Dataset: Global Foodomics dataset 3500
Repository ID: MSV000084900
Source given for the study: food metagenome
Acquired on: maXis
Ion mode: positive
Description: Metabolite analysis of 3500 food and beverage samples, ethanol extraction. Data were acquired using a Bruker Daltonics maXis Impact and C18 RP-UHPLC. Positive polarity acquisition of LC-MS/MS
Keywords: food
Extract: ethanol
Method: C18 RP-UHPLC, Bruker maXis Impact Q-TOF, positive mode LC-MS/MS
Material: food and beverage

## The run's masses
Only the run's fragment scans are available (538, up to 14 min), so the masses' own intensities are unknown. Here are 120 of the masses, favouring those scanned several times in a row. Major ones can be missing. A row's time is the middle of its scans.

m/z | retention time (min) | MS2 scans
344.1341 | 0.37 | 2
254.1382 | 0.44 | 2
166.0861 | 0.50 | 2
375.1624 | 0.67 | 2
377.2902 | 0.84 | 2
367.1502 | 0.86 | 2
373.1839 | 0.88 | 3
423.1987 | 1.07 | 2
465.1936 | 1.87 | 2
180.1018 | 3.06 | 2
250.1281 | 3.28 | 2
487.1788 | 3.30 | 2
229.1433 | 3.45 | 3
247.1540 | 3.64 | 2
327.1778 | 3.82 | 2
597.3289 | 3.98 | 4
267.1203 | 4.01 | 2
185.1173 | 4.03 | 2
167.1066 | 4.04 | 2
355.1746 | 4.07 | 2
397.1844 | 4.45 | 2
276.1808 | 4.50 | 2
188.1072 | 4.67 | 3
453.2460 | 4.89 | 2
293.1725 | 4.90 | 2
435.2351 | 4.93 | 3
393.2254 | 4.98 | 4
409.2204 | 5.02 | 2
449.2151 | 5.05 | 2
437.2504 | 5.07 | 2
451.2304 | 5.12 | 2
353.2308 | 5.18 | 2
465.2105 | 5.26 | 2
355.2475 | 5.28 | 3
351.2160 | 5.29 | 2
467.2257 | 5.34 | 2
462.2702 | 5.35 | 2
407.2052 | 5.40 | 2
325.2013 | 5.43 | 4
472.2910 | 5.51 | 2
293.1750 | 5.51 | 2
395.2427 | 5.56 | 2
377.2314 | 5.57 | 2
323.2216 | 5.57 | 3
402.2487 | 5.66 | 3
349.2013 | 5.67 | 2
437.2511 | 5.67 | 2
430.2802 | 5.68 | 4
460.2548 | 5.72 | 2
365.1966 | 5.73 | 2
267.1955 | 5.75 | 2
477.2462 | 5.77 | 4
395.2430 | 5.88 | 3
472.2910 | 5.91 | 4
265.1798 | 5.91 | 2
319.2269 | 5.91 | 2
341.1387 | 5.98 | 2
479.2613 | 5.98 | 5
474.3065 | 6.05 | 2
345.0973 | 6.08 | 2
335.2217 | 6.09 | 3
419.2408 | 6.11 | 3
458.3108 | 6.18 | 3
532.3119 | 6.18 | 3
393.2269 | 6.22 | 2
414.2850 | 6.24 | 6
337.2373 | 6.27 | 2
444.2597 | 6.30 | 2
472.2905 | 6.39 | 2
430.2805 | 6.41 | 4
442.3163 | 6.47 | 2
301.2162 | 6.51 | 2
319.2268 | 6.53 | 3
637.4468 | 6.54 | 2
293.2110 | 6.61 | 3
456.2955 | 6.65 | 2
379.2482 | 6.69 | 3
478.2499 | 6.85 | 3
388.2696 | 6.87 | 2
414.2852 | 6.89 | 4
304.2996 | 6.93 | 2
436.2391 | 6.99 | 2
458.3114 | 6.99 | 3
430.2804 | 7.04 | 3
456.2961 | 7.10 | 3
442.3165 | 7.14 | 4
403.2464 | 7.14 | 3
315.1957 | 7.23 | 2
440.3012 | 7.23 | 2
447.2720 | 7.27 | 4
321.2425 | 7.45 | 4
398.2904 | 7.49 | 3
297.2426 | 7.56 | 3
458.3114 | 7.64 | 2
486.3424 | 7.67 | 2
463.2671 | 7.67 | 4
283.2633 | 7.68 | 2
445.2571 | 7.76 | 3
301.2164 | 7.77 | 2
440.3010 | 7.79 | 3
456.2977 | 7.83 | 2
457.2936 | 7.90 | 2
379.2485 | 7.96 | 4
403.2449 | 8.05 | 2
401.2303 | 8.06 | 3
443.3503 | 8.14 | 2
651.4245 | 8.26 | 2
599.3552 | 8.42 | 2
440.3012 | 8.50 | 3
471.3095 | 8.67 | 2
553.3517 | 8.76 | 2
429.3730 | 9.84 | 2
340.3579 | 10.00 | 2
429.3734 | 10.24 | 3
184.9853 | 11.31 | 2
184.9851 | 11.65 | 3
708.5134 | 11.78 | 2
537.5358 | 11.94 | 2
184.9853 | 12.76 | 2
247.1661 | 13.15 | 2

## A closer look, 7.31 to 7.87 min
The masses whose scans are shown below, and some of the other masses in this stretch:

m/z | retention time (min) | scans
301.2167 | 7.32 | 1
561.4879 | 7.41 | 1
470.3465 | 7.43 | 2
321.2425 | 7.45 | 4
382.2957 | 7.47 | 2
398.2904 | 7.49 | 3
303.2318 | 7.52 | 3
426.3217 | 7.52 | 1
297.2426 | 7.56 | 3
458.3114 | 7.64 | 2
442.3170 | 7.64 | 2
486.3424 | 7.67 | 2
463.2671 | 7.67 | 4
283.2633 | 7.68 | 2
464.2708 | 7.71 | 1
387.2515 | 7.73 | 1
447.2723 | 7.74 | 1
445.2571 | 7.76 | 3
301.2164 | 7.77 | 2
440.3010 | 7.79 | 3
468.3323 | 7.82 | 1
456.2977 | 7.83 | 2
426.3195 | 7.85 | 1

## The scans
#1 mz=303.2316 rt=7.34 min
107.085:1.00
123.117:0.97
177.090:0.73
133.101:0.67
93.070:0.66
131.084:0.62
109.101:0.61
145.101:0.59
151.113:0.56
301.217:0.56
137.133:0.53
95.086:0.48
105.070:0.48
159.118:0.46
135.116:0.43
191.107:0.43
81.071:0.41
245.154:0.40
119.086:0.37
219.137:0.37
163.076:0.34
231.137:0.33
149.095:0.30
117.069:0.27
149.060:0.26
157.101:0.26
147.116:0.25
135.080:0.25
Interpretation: Ion formula C20H31O2+; adduct and structure open.
Assigned peaks:
245.154: C16H21O2+ (C4H10 lost)
231.137: C15H19O2+ (C5H12 lost)
219.137: C14H19O2+ (C6H12 lost)
191.107: C12H15O2+
177.090: C11H13O2+
163.076: C10H11O2+
157.101: C12H13+
149.060: C9H9O2+
147.116: C11H15+
145.101: C11H13+
137.133: C10H17+
135.080: C9H11O+
119.086: C9H11+
117.069: C9H9+
109.101: C8H13+
107.085: C8H11+
105.070: C8H9+
95.086: C7H11+
93.070: C7H9+

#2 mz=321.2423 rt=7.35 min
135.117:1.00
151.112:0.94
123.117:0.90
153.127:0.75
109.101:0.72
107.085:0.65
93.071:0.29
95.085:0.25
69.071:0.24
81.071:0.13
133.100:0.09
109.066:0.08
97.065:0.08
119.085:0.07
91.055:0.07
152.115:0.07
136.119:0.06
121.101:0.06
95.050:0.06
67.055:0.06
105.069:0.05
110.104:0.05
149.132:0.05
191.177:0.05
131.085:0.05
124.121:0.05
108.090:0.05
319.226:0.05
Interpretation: Likely formula C20H32O3 ([M+H]+, ion C20H33O3+).
Assigned peaks:
149.132: C11H17+
131.085: C10H11+
119.085: C9H11+
109.101: C8H13+
107.085: C8H11+
105.069: C8H9+
97.065: C6H9O+
95.085: C7H11+
93.071: C7H9+
91.055: C7H7+
69.071: C5H9+

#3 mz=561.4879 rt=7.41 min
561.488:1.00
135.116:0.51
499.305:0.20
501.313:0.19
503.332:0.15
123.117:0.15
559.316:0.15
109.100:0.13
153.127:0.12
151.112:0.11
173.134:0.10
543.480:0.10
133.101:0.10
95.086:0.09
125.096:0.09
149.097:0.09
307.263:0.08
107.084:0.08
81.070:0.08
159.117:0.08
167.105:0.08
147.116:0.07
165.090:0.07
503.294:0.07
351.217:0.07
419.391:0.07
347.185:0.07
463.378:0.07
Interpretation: Ion formula probably C36H65O4+.
Assigned peaks:
561.488: C36H65O4+ (precursor)
463.378: C29H51O4+ (C7H14 lost)
307.263: C20H35O2+
165.090: C10H13O2+
159.117: C12H15+
147.116: C11H15+
125.096: C8H13O+
109.100: C8H13+
95.086: C7H11+
81.070: C6H9+

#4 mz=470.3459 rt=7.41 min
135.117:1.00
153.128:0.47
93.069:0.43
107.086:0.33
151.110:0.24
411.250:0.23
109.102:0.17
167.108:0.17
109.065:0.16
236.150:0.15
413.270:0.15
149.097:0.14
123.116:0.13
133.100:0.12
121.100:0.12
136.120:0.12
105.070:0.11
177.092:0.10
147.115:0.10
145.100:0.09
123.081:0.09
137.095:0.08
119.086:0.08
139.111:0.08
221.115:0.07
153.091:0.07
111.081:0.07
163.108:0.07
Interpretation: Likely formula C26H44O6 ([M+NH4]+, ion C26H48NO6+).
Assigned peaks:
236.150: C10H22NO5+
153.091: C9H13O2+
145.100: C11H13+
139.111: C9H15O+
137.095: C9H13O+
119.086: C9H11+
111.081: C7H11O+
109.102: C8H13+
109.065: C7H9O+
107.086: C8H11+
105.070: C8H9+
93.069: C7H9+

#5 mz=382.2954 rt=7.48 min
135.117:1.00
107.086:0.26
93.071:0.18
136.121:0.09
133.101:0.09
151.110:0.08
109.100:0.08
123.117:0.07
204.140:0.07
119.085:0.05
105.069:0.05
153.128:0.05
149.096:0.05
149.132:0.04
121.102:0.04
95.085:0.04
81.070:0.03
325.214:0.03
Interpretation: Likely formula C22H36O4 ([M+NH4]+, ion C22H40NO4+).
Assigned peaks:
149.132: C11H17+
119.085: C9H11+
109.100: C8H13+
107.086: C8H11+
105.069: C8H9+

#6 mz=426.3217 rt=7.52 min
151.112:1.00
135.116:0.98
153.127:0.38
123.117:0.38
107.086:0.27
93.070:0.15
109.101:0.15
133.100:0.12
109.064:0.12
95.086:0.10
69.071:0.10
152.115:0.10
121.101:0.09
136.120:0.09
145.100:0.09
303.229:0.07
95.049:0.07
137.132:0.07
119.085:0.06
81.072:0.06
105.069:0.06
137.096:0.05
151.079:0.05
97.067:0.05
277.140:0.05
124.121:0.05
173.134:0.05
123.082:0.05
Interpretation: Likely formula C24H40O5 ([M+NH4]+, ion C24H44NO5+).
Assigned peaks:
145.100: C11H13+
137.132: C10H17+
137.096: C9H13O+
119.085: C9H11+
109.101: C8H13+
109.064: C7H9O+
107.086: C8H11+
105.069: C8H9+
95.086: C7H11+
95.049: C6H7O+
93.070: C7H9+

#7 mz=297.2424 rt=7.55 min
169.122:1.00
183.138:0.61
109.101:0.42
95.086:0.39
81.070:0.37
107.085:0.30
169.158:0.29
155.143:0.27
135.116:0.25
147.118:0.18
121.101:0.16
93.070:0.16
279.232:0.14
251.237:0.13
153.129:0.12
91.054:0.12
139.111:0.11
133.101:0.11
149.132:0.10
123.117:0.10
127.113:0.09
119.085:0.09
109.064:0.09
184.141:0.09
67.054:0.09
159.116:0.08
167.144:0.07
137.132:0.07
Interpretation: Ion formula C18H33O3+; adduct and structure open.
Assigned peaks:
279.232: C18H31O2+ (H2O lost)
251.237: C17H31O+ (CH2O2 lost)
183.138: C11H19O2+
169.158: C11H21O+
169.122: C10H17O2+
159.116: C12H15+
155.143: C10H19O+
149.132: C11H17+
147.118: C11H15+
139.111: C9H15O+
137.132: C10H17+
119.085: C9H11+
109.101: C8H13+
109.064: C7H9O+
107.085: C8H11+
95.086: C7H11+
93.070: C7H9+
91.054: C7H7+
81.070: C6H9+
67.054: C5H7+

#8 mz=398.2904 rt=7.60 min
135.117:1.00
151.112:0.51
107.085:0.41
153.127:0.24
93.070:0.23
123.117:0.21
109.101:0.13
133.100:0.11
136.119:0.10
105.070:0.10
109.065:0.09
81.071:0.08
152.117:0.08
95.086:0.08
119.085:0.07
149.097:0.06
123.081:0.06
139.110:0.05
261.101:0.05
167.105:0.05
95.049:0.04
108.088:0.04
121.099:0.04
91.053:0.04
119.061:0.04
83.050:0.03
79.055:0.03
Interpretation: Likely formula C22H36O5 ([M+NH4]+, ion C22H40NO5+). Likely class: Prenol lipids.
Assigned peaks:
119.085: C9H11+
109.101: C8H13+
109.065: C7H9O+
107.085: C8H11+
105.070: C8H9+
95.086: C7H11+
95.049: C6H7O+
93.070: C7H9+

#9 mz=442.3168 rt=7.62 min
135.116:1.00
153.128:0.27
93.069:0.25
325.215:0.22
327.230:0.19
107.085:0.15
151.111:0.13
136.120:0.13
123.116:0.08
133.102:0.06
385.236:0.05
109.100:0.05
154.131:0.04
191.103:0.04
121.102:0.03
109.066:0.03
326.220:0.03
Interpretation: Likely formula C24H40O6 ([M+NH4]+, ion C24H44NO6+). Likely class: Prenol lipids.
Assigned peaks:
327.230: C22H31O2+
325.215: C22H29O2+
109.100: C8H13+
107.085: C8H11+
93.069: C7H9+

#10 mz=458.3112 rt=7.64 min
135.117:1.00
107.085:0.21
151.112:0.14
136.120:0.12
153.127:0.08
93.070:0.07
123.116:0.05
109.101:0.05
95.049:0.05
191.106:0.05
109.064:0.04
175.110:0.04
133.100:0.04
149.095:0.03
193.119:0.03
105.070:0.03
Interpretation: Likely formula C24H40O7 ([M+NH4]+, ion C24H44NO7+).
Assigned peaks:
191.106: C12H15O2+
109.101: C8H13+
109.064: C7H9O+
107.085: C8H11+
95.049: C6H7O+
93.070: C7H9+

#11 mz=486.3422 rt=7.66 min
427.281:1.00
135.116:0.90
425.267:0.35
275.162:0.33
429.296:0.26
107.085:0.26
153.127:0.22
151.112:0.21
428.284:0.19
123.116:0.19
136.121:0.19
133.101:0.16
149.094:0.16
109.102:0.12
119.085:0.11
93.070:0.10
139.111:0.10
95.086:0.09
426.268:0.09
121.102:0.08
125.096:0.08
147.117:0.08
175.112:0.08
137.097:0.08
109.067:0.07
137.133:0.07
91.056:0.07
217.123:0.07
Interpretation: Likely formula C26H44O7 ([M+NH4]+, ion C26H48NO7+). Some main peaks are unassigned, so the spectrum may be mixed.

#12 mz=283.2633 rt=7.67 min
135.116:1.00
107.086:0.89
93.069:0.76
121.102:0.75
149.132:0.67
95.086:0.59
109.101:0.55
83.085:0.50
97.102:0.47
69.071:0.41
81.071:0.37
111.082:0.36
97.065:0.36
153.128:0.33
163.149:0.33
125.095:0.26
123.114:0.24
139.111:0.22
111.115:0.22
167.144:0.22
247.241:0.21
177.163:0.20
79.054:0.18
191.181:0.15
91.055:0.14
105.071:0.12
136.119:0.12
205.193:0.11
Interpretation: Likely formula C18H34O2 ([M+H]+, ion C18H35O2+). Likely class: Fatty Acyls.
Assigned peaks:
247.241: C18H31+ (2 H2O lost)
149.132: C11H17+
139.111: C9H15O+
125.095: C8H13O+
109.101: C8H13+
107.086: C8H11+
105.071: C8H9+
97.102: C7H13+
97.065: C6H9O+
95.086: C7H11+
93.069: C7H9+
91.055: C7H7+
83.085: C6H11+
81.071: C6H9+
79.054: C6H7+
69.071: C5H9+

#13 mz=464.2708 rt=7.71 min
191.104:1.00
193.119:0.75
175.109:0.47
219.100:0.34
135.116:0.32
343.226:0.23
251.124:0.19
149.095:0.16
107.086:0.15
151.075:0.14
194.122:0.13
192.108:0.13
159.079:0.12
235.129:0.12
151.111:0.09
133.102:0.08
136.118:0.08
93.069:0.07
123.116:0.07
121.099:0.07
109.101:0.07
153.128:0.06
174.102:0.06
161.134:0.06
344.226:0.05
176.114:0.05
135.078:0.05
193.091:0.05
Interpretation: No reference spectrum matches. No confident formula. Small ions: 174.102 C10H12N3+, 109.101 C8H13+, 107.086 C8H11+, 93.069 C7H9+.

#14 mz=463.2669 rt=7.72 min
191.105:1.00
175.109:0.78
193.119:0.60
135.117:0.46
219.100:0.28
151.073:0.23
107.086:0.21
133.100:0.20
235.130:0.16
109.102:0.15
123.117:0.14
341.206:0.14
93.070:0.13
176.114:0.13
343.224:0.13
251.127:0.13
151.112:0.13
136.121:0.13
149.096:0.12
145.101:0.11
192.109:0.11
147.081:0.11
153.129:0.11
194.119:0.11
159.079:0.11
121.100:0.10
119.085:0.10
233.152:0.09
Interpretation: Comes out with scan 10, and together they fit one molecule, C24H40O7, as [M+NH4]+ there and [M+Na]+ here. That would make the ion C24H40NaO7+.
Assigned peaks:
251.127: C14H19O4+
235.130: C12H20NaO3+
219.100: C13H15O3+
193.119: C10H18NaO2+
191.105: C10H16NaO2+
175.109: C10H16NaO+
151.073: C7H12NaO2+
147.081: C10H11O+
145.101: C11H13+
119.085: C9H11+
107.086: C8H11+
93.070: C7H9+

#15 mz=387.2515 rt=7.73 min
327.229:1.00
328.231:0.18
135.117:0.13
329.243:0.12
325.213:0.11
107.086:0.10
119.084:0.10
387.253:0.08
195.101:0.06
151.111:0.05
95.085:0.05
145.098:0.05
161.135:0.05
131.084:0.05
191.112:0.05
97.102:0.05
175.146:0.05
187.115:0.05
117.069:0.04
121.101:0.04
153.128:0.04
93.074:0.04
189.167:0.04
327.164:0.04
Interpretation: Likely formula C22H36O4 ([M+Na]+, ion C22H36NaO4+). Likely class: Prenol lipids.
Assigned peaks:
387.253: C22H36NaO4+ (precursor)
329.243: C20H34NaO2+ (C2H2O2 lost)
327.229: C20H32NaO2+ (C2H4O2 lost)
325.213: C20H30NaO2+ (C2H6O2 lost)
195.101: C11H15O3+
131.084: C10H11+
117.069: C9H9+
107.086: C8H11+
97.102: C7H13+
95.085: C7H11+

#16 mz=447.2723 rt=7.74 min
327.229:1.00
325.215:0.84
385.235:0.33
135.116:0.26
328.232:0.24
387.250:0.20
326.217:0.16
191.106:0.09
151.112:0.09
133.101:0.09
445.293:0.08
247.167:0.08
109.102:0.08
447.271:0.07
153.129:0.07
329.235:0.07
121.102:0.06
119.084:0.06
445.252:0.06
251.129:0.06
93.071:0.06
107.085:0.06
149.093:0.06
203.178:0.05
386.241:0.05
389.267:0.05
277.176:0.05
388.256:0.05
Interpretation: Likely formula C24H40O6 ([M+Na]+, ion C24H40NaO6+). Likely class: Prenol lipids.
Assigned peaks:
447.271: C24H40NaO6+ (precursor)
387.250: C22H36NaO4+ (C2H4O2 lost)
327.229: C20H32NaO2+
277.176: C15H26NaO3+
203.178: C15H23+
191.106: C12H15O2+
107.085: C8H11+

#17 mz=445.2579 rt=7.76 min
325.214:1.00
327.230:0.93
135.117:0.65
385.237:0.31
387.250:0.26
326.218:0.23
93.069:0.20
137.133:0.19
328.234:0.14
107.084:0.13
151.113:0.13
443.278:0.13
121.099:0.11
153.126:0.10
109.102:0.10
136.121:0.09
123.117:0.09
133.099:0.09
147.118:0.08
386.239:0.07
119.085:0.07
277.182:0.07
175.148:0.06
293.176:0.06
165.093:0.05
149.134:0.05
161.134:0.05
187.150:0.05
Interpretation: Likely formula C24H38O6 ([M+Na]+, ion C24H38NaO6+). Likely class: Prenol lipids.
Assigned peaks:
175.148: C13H19+
137.133: C10H17+
119.085: C9H11+

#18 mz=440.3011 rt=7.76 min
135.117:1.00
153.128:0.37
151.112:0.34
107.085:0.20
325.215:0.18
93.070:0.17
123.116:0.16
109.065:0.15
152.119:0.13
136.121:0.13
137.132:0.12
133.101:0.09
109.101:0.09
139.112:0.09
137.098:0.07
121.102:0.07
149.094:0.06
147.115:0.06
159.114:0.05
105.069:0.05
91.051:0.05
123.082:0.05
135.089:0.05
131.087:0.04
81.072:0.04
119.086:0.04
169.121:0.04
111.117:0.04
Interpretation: Appears at about the same time as scan 17, and the two masses fit one molecule, C24H38O6, as [M+Na]+ there and [M+NH4]+ here. That would make the ion C24H42NO6+.
Assigned peaks:
325.215: C22H29O2+
139.112: C9H15O+
137.132: C10H17+
109.101: C8H13+
109.065: C7H9O+
107.085: C8H11+
105.069: C8H9+
93.070: C7H9+

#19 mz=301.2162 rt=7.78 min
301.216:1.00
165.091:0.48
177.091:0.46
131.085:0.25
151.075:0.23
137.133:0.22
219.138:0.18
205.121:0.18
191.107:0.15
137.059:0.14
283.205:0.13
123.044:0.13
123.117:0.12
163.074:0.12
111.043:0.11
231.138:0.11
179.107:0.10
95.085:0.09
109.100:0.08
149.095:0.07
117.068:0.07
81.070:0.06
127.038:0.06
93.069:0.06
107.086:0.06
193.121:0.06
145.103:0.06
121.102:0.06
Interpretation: Ion formula C20H29O2+; adduct and structure open.
Assigned peaks:
301.216: C20H29O2+ (precursor)
283.205: C20H27O+ (H2O lost)
231.138: C15H19O2+ (C5H10 lost)
219.138: C14H19O2+ (C6H10 lost)
205.121: C13H17O2+ (C7H12 lost)
191.107: C12H15O2+
179.107: C11H15O2+
177.091: C11H13O2+
165.091: C10H13O2+
163.074: C10H11O2+
151.075: C9H11O2+
137.133: C10H17+
137.059: C8H9O2+
131.085: C10H11+
123.044: C7H7O2+
111.043: C6H7O2+
107.086: C8H11+
95.085: C7H11+
93.069: C7H9+
81.070: C6H9+

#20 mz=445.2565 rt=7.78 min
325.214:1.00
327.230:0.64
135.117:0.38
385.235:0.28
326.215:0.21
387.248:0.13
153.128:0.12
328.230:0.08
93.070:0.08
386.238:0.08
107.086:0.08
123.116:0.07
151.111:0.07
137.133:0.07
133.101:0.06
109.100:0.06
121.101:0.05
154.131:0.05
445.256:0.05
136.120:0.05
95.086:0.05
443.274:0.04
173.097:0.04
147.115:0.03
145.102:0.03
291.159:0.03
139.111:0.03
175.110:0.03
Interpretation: Likely formula C24H38O6 ([M+Na]+, ion C24H38NaO6+). Likely class: Prenol lipids.
Assigned peaks:
445.256: C24H38NaO6+ (precursor)
387.248: C22H36NaO4+ (C2H2O2 lost)
385.235: C22H34NaO4+ (C2H4O2 lost)
137.133: C10H17+
109.100: C8H13+
107.086: C8H11+
95.086: C7H11+
93.070: C7H9+

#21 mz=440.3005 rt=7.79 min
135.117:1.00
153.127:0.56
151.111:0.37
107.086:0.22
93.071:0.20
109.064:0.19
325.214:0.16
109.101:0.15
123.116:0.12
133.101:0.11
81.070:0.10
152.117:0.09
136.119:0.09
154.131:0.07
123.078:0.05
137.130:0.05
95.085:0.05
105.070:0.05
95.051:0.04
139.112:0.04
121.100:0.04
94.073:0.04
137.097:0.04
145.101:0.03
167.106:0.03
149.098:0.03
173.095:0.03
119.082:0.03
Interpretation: Comes out with scan 17, and the two masses fit one molecule, C24H38O6, as [M+Na]+ there and [M+NH4]+ here. So this ion is probably C24H42NO6+.
Assigned peaks:
325.214: C22H29O2+
139.112: C9H15O+
109.101: C8H13+
109.064: C7H9O+
107.086: C8H11+
105.070: C8H9+
95.085: C7H11+
81.070: C6H9+

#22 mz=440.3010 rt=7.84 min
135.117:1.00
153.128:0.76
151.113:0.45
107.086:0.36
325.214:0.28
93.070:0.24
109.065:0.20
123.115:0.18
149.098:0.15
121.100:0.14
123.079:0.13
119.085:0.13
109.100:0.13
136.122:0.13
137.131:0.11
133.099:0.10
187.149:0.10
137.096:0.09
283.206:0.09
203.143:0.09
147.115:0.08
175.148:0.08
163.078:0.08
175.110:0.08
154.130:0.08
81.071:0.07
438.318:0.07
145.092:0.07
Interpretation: Comes out with scan 17, and the two masses fit one molecule, C24H38O6, as [M+Na]+ there and [M+NH4]+ here. That would make the ion C24H42NO6+.
Assigned peaks:
325.214: C22H29O2+
203.143: C14H19O+
187.149: C14H19+
175.148: C13H19+
137.096: C9H13O+
119.085: C9H11+
109.065: C7H9O+
107.086: C8H11+
93.070: C7H9+

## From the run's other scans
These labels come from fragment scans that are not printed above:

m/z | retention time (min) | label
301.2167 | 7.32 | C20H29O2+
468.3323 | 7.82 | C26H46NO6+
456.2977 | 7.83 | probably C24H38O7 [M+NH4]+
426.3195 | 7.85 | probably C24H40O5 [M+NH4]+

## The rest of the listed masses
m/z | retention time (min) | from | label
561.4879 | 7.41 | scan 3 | tentatively C36H65O4+
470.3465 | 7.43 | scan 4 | probably C26H44O6 [M+NH4]+
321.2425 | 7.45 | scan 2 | probably C20H32O3 [M+H]+
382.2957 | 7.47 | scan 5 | probably C22H36O4 [M+NH4]+
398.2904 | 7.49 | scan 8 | probably C22H36O5 [M+NH4]+
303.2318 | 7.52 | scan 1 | C20H31O2+
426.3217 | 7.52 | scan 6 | probably C24H40O5 [M+NH4]+
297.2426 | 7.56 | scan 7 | C18H33O3+
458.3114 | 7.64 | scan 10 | probably C24H40O7 [M+NH4]+
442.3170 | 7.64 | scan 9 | probably C24H40O6 [M+NH4]+
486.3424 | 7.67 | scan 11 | probably C26H44O7 [M+NH4]+ (the spectrum may be mixed)
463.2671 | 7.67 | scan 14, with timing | probably [M+Na]+ of the molecule that gives 458.3114 (C24H40O7)
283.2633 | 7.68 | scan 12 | probably C18H34O2 [M+H]+
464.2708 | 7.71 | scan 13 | unlabelled
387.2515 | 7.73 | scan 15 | probably C22H36O4 [M+Na]+
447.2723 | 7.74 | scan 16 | probably C24H40O6 [M+Na]+
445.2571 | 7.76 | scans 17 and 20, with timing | probably [M+Na]+ of the molecule that gives 440.3010 (C24H38O6)
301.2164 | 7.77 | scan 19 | C20H29O2+
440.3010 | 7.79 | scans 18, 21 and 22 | probably C24H38O6 [M+NH4]+

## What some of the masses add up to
- At 7.64 min, 2 masses probably come from one molecule, C24H40O7: 458.3114 [M+NH4]+ and 463.2671 [M+Na]+.
- At 7.79 min, 2 masses probably come from one molecule, C24H38O6: 440.3010 [M+NH4]+ and 445.2571 [M+Na]+.